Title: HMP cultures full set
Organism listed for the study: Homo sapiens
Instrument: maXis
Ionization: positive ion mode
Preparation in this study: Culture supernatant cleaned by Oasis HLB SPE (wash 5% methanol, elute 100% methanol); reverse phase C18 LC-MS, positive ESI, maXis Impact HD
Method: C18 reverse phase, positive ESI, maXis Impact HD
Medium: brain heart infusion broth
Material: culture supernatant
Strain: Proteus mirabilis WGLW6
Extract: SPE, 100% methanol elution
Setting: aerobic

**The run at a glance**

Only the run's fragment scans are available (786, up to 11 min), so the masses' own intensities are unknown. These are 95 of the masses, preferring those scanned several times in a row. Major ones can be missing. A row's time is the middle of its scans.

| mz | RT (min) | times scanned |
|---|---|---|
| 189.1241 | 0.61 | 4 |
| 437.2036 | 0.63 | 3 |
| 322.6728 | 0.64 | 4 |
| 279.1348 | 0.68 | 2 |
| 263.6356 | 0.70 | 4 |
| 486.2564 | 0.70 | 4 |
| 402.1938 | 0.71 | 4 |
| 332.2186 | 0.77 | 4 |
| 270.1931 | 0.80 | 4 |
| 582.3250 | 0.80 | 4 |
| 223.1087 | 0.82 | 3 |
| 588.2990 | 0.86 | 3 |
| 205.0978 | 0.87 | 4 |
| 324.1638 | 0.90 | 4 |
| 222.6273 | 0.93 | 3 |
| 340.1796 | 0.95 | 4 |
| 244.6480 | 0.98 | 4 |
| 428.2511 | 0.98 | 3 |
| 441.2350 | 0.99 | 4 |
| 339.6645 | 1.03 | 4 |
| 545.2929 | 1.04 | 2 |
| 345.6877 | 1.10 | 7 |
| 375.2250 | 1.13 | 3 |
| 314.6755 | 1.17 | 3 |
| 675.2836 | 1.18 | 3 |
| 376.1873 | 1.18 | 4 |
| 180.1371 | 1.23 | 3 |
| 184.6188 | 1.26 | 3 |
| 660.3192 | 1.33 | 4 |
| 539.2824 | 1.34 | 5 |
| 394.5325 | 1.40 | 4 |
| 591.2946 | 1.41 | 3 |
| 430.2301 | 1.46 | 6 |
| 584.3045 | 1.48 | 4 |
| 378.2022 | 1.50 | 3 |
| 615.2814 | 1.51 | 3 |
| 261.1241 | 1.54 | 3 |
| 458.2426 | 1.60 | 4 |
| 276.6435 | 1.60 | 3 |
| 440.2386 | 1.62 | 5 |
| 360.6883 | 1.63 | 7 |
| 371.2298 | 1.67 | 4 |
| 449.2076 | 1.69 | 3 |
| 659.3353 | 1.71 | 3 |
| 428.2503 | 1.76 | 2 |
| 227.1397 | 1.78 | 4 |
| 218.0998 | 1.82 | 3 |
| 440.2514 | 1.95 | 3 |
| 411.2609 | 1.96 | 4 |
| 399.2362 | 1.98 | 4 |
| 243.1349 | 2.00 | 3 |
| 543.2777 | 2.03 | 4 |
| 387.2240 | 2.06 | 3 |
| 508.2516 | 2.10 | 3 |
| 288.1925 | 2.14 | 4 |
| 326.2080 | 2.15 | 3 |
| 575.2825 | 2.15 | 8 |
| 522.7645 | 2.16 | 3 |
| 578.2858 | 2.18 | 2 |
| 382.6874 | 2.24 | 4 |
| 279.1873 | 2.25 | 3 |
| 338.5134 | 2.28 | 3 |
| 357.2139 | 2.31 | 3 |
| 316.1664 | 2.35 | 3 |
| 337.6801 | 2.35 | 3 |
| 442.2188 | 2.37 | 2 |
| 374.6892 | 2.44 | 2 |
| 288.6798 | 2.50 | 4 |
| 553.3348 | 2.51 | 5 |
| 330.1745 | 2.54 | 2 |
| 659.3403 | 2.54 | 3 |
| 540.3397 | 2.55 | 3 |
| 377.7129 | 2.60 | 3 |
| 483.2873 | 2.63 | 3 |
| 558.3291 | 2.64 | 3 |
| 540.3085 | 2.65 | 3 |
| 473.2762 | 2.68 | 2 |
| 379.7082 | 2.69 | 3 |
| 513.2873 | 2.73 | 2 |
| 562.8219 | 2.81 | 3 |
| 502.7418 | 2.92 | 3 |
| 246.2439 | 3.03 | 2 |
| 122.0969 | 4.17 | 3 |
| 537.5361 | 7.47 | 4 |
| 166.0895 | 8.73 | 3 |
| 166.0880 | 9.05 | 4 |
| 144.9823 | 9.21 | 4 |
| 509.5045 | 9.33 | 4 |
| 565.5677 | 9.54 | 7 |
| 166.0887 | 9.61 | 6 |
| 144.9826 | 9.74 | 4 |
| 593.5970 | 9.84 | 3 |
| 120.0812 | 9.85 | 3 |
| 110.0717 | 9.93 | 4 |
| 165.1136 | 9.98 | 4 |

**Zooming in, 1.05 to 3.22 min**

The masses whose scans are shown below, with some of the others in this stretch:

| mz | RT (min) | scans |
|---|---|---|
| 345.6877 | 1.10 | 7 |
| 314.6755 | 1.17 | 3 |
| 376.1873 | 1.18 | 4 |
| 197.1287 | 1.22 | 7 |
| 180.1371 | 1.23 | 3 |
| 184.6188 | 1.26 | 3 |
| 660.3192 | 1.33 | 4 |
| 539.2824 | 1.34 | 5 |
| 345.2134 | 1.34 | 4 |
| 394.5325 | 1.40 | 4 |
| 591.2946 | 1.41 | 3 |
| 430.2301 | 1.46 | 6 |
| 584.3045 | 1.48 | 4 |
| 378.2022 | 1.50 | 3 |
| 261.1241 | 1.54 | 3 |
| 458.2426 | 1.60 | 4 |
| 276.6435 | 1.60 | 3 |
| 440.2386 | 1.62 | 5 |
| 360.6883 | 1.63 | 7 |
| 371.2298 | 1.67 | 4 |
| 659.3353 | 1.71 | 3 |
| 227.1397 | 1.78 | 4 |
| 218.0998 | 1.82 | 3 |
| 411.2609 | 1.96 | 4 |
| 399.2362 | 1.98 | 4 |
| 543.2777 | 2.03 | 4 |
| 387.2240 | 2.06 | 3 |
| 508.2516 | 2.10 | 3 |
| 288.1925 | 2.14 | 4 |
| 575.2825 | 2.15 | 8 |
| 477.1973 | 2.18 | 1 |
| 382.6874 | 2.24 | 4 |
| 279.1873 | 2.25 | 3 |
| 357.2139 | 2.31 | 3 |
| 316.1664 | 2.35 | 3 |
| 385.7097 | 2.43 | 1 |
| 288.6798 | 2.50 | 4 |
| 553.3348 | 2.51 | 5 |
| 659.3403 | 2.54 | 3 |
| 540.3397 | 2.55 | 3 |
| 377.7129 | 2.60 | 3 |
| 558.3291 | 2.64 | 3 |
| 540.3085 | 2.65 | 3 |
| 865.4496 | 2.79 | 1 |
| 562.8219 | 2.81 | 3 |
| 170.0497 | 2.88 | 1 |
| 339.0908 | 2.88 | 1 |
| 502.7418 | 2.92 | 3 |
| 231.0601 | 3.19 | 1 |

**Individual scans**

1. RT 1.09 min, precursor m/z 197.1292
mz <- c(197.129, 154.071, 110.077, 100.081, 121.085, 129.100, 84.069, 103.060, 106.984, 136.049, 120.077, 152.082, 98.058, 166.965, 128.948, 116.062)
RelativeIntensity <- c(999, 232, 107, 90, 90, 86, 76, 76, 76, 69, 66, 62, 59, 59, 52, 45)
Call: Ion formula C10H17N2O2+; adduct and structure open. This scan alone may not settle the call.

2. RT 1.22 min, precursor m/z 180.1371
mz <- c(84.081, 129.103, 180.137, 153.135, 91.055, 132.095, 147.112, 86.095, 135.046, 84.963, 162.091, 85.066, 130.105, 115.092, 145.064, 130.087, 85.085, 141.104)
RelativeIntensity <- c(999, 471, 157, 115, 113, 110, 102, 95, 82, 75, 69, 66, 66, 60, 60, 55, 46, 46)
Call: Tentative composition C11H18NO+. This scan alone may not settle the call. Estimated probability 0.80.
Assigned peaks:
- 84.081 = C5H10N+ (C6H8O lost)
- 86.095 = C5H12N+ (C6H6O lost)
- 91.055 = C7H7+ (C4H11NO lost)
- 180.137 = C11H18NO+ (precursor)

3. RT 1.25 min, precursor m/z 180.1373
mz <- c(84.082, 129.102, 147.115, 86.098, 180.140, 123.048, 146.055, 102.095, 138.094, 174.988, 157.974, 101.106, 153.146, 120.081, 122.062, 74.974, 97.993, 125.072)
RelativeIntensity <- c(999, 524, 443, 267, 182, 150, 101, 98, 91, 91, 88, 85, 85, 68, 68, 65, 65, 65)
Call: Tentative composition C11H18NO+. This scan alone may not settle the call.

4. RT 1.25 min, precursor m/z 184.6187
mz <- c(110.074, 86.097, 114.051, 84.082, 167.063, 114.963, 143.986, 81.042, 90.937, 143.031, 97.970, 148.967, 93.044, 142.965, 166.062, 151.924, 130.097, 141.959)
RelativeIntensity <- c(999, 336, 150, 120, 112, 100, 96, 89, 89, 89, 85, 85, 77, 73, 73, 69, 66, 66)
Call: No confident match or formula.

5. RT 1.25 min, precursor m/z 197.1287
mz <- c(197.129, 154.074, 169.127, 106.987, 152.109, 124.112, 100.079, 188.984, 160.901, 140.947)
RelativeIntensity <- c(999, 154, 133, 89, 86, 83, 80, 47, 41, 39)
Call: Tentative composition C10H17N2O2+.

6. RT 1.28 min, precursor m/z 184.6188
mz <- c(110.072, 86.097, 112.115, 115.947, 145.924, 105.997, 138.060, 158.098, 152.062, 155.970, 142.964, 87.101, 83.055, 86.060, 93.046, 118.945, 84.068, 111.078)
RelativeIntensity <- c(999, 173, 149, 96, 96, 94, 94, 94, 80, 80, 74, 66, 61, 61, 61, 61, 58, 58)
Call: Unassigned.

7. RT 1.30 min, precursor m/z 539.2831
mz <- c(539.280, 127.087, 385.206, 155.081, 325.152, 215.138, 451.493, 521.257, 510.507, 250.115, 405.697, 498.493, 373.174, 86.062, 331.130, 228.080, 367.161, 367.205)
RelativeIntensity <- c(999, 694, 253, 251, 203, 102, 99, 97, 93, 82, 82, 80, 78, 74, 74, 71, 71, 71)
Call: Ion C24H39N6O8+, likely [M+H]+ of C24H38N6O8; structure open. Estimated probability 0.92. Likely class: Polypeptides. This scan alone may not settle the call.
Assigned peaks:
- 127.087 = C6H11N2O+
- 155.081 = C7H11N2O2+
- 215.138 = C10H19N2O3+
- 228.080 = C17H10N+
- 325.152 = C16H23NO6+•
- 367.161 = C16H23N4O6+
- 373.174 = C20H25N2O5+
- 539.280 = C24H39N6O8+ (precursor)
Candidates for C24H38N6O8 [M+H]+, with the chance of each:
- CC(C)C(NC(=O)C1CCCN1C(=O)CNC(=O)C1CC(O)CN1C(=O)C1CCCN1C(=O)CN)C(=O)O (in silico): 0.18
- not listed: 0.82

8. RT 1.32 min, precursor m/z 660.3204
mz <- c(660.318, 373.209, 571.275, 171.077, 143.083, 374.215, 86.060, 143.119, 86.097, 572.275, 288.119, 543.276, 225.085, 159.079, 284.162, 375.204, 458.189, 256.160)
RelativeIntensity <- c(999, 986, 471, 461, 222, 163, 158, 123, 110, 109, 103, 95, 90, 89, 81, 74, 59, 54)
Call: Tentative composition C27H46N7O12+. Estimated probability 0.52.
Assigned peaks:
- 86.060 = C4H8NO+
- 86.097 = C5H12N+
- 159.079 = C11H11O+
- 171.077 = C7H11N2O3+
- 225.085 = C10H13N2O4+
- 256.160 = C7H22N5O5+
- 458.189 = C18H28N5O9+
- 543.276 = C23H39N6O9+
- 572.275 = C24H40N6O10+•
- 660.318 = C27H46N7O12+ (precursor)

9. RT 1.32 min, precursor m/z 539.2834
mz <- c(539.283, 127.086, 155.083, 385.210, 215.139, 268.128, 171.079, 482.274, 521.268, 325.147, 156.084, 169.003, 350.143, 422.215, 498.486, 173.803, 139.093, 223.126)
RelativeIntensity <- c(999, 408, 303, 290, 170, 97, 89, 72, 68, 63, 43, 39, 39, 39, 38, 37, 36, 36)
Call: Ion C24H39N6O8+, likely [M+H]+ of C24H38N6O8; structure open. Estimated probability 0.90. Likely class: Polypeptides.
Assigned peaks:
- 127.086 = C6H11N2O+
- 171.079 = C12H11O+
- 215.139 = C10H19N2O3+
- 268.128 = C12H18N3O4+
- 325.147 = C9H21N6O7+
- 350.143 = C15H20N5O5+
- 482.274 = C23H38N4O7+•
- 521.268 = C24H37N6O7+ (H2O lost)
- 539.283 = C24H39N6O8+ (precursor)
Candidates for C24H38N6O8 [M+H]+, with the chance of each:
- CC(C)C(NC(=O)C1CCCN1C(=O)CNC(=O)C1CC(O)CN1C(=O)C1CCCN1C(=O)CN)C(=O)O (in silico): 0.20
- not listed: 0.80

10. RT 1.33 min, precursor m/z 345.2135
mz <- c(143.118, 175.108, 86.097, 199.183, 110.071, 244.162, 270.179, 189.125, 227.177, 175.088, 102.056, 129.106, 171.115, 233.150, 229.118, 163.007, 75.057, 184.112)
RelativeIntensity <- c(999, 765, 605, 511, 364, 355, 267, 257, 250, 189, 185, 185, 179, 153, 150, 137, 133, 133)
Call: Tentative composition C15H29N4O5+. This scan alone may not settle the call. Estimated probability 0.82.
Assigned peaks:
- 86.097 = C5H12N+
- 110.071 = C5H8N3+
- 143.118 = C7H15N2O+
- 175.108 = C7H15N2O3+
- 184.112 = C13H14N+
- 189.125 = C11H15N3+•
- 229.118 = C10H17N2O4+
- 233.150 = C10H21N2O4+
- 270.179 = C13H24N3O3+ (C2H5NO2 lost)

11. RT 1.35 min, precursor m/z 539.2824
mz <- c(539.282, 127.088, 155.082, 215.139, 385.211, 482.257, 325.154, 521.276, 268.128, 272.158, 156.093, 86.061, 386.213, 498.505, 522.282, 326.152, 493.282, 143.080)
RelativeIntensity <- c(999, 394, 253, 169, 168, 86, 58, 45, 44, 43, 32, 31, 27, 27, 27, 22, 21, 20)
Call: Ion C24H39N6O8+, likely [M+H]+ of C24H38N6O8; structure open. Estimated probability 0.95. Likely class: Polypeptides.
Assigned peaks:
- 155.082 = C7H11N2O2+
- 215.139 = C10H19N2O3+
- 268.128 = C12H18N3O4+
- 385.211 = C22H29N2O4+
- 482.257 = C22H36N5O7+ (C2H3NO lost)
- 539.282 = C24H39N6O8+ (precursor)
Candidates for C24H38N6O8 [M+H]+, with the chance of each:
- CC(C)C(NC(=O)C1CCCN1C(=O)CNC(=O)C1CC(O)CN1C(=O)C1CCCN1C(=O)CN)C(=O)O (in silico): 0.20
- not listed: 0.80

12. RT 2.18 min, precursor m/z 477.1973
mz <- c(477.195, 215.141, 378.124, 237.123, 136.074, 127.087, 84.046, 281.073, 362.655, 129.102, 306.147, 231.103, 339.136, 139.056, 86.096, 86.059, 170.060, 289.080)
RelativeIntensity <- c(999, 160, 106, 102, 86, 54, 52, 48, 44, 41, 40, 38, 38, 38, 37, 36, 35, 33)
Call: Ion C20H30N4NaO8+, likely [M+Na]+ of C20H30N4O8; structure open. Another ion of the same compound would help confirm this. Estimated probability 0.83.
Assigned peaks:
- 86.059 = C4H8NO+
- 86.096 = C5H12N+
- 127.087 = C6H11N2O+
- 129.102 = C6H13N2O+
- 136.074 = C6H11NNaO+
- 170.060 = C11H8NO+
- 215.141 = C13H20NaO+
- 231.103 = C17H13N+•
- 306.147 = C18H21NNaO2+
- 378.124 = C15H21N3NaO7+ (C5H9NO lost)
- 477.195 = C20H30N4NaO8+ (precursor)

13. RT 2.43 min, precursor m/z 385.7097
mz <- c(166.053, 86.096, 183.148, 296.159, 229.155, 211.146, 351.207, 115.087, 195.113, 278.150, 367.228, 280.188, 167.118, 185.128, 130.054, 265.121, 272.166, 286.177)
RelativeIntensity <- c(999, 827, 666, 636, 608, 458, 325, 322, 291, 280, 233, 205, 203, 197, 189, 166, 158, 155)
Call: Low-mass fragments fit 115.087 C5H11N2O+, 86.096 C5H12N+.

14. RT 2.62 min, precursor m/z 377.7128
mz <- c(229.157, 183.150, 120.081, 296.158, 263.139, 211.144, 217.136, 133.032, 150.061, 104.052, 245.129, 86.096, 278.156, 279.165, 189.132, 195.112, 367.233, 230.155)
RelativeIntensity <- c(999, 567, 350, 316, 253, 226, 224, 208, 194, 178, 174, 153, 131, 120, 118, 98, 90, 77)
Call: Low-mass fragments fit 120.081 C8H10N+, 86.096 C5H12N+.

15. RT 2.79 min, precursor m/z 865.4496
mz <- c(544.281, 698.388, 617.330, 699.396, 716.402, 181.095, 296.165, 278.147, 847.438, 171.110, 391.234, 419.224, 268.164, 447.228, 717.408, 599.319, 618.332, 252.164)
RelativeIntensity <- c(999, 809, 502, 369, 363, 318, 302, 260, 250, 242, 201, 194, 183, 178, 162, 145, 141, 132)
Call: Mass differences fit H2O to 847.438.

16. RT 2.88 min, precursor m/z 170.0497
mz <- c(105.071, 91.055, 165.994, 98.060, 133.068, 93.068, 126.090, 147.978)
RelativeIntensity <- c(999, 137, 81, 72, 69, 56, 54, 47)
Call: Low-mass fragments fit 105.071 C8H9+, 98.060 C5H8NO+, 91.055 C7H7+.

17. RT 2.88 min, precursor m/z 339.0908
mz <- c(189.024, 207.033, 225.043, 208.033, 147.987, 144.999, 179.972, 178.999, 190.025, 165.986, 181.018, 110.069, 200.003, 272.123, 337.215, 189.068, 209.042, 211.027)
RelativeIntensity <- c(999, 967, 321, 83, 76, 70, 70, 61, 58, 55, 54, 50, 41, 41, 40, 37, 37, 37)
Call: Likely siloxane background ion. Estimated probability 0.95.

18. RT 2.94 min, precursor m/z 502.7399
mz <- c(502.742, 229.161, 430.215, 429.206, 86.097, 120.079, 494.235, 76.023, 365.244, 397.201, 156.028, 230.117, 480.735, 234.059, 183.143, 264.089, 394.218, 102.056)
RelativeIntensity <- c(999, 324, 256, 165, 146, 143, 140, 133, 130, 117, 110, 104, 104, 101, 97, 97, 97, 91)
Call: Low-mass fragments fit 102.056 C4H8NO2+, 86.097 C5H12N+.

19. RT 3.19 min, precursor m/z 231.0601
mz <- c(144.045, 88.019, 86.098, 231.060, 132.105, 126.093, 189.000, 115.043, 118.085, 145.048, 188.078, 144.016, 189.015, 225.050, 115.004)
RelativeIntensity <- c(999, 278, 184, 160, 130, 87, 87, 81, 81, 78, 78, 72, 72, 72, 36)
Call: Tentative composition C12H11N2OS+. This spectrum alone may not be enough to confirm it.

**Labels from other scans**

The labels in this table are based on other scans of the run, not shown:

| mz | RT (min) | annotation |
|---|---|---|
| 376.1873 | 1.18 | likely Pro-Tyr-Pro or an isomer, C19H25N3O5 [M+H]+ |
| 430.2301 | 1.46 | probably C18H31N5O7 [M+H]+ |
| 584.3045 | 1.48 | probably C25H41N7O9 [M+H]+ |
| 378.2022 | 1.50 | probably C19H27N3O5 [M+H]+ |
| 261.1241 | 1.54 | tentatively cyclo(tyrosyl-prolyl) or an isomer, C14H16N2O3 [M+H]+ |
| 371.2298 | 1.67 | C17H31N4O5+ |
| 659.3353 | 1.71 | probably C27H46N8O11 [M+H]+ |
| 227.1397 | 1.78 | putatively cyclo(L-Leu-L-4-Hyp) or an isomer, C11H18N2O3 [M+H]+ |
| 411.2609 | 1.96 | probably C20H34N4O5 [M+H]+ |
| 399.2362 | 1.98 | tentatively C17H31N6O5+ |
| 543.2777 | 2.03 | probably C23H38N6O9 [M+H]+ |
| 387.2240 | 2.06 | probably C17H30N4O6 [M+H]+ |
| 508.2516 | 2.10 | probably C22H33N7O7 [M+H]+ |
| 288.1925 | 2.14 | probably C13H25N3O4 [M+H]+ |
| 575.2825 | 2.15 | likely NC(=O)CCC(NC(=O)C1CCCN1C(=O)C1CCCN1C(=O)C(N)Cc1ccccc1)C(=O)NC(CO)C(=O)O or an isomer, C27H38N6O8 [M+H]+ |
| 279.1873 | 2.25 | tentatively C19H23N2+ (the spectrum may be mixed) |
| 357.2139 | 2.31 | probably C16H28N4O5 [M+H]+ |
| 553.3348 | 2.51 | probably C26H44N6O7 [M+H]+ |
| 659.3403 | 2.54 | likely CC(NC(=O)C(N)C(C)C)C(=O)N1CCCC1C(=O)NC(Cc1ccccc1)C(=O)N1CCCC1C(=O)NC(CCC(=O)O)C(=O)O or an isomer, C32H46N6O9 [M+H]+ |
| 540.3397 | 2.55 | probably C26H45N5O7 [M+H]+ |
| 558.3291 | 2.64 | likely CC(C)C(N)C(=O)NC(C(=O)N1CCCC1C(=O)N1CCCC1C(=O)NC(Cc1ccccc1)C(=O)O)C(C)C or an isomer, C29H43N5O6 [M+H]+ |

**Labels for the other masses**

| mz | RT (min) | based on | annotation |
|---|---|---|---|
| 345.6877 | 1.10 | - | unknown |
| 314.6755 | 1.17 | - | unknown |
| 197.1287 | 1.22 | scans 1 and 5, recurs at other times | probably C10H17N2O2+ (perhaps background, or a peak's tail) |
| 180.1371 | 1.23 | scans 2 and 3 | tentatively C11H18NO+ |
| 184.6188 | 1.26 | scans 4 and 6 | unknown |
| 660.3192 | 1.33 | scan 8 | tentatively C27H46N7O12+ |
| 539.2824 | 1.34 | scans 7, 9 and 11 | probably C24H38N6O8 [M+H]+ |
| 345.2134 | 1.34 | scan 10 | tentatively C15H29N4O5+ |
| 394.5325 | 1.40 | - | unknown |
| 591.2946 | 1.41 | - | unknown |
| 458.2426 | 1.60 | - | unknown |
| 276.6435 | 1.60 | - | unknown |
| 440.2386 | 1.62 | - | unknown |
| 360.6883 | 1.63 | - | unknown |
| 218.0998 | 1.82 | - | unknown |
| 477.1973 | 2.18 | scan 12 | probably C20H30N4O8 [M+Na]+ |
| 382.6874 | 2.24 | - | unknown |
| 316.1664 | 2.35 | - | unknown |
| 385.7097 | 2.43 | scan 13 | unknown |
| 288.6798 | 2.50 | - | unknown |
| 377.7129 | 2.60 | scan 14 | unknown |
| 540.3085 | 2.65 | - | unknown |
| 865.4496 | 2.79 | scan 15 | unknown |
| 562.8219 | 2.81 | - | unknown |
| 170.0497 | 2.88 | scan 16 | unknown |
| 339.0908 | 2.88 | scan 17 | probably a siloxane background ion |
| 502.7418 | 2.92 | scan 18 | unknown |
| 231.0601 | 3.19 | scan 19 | tentatively C12H11N2OS+ |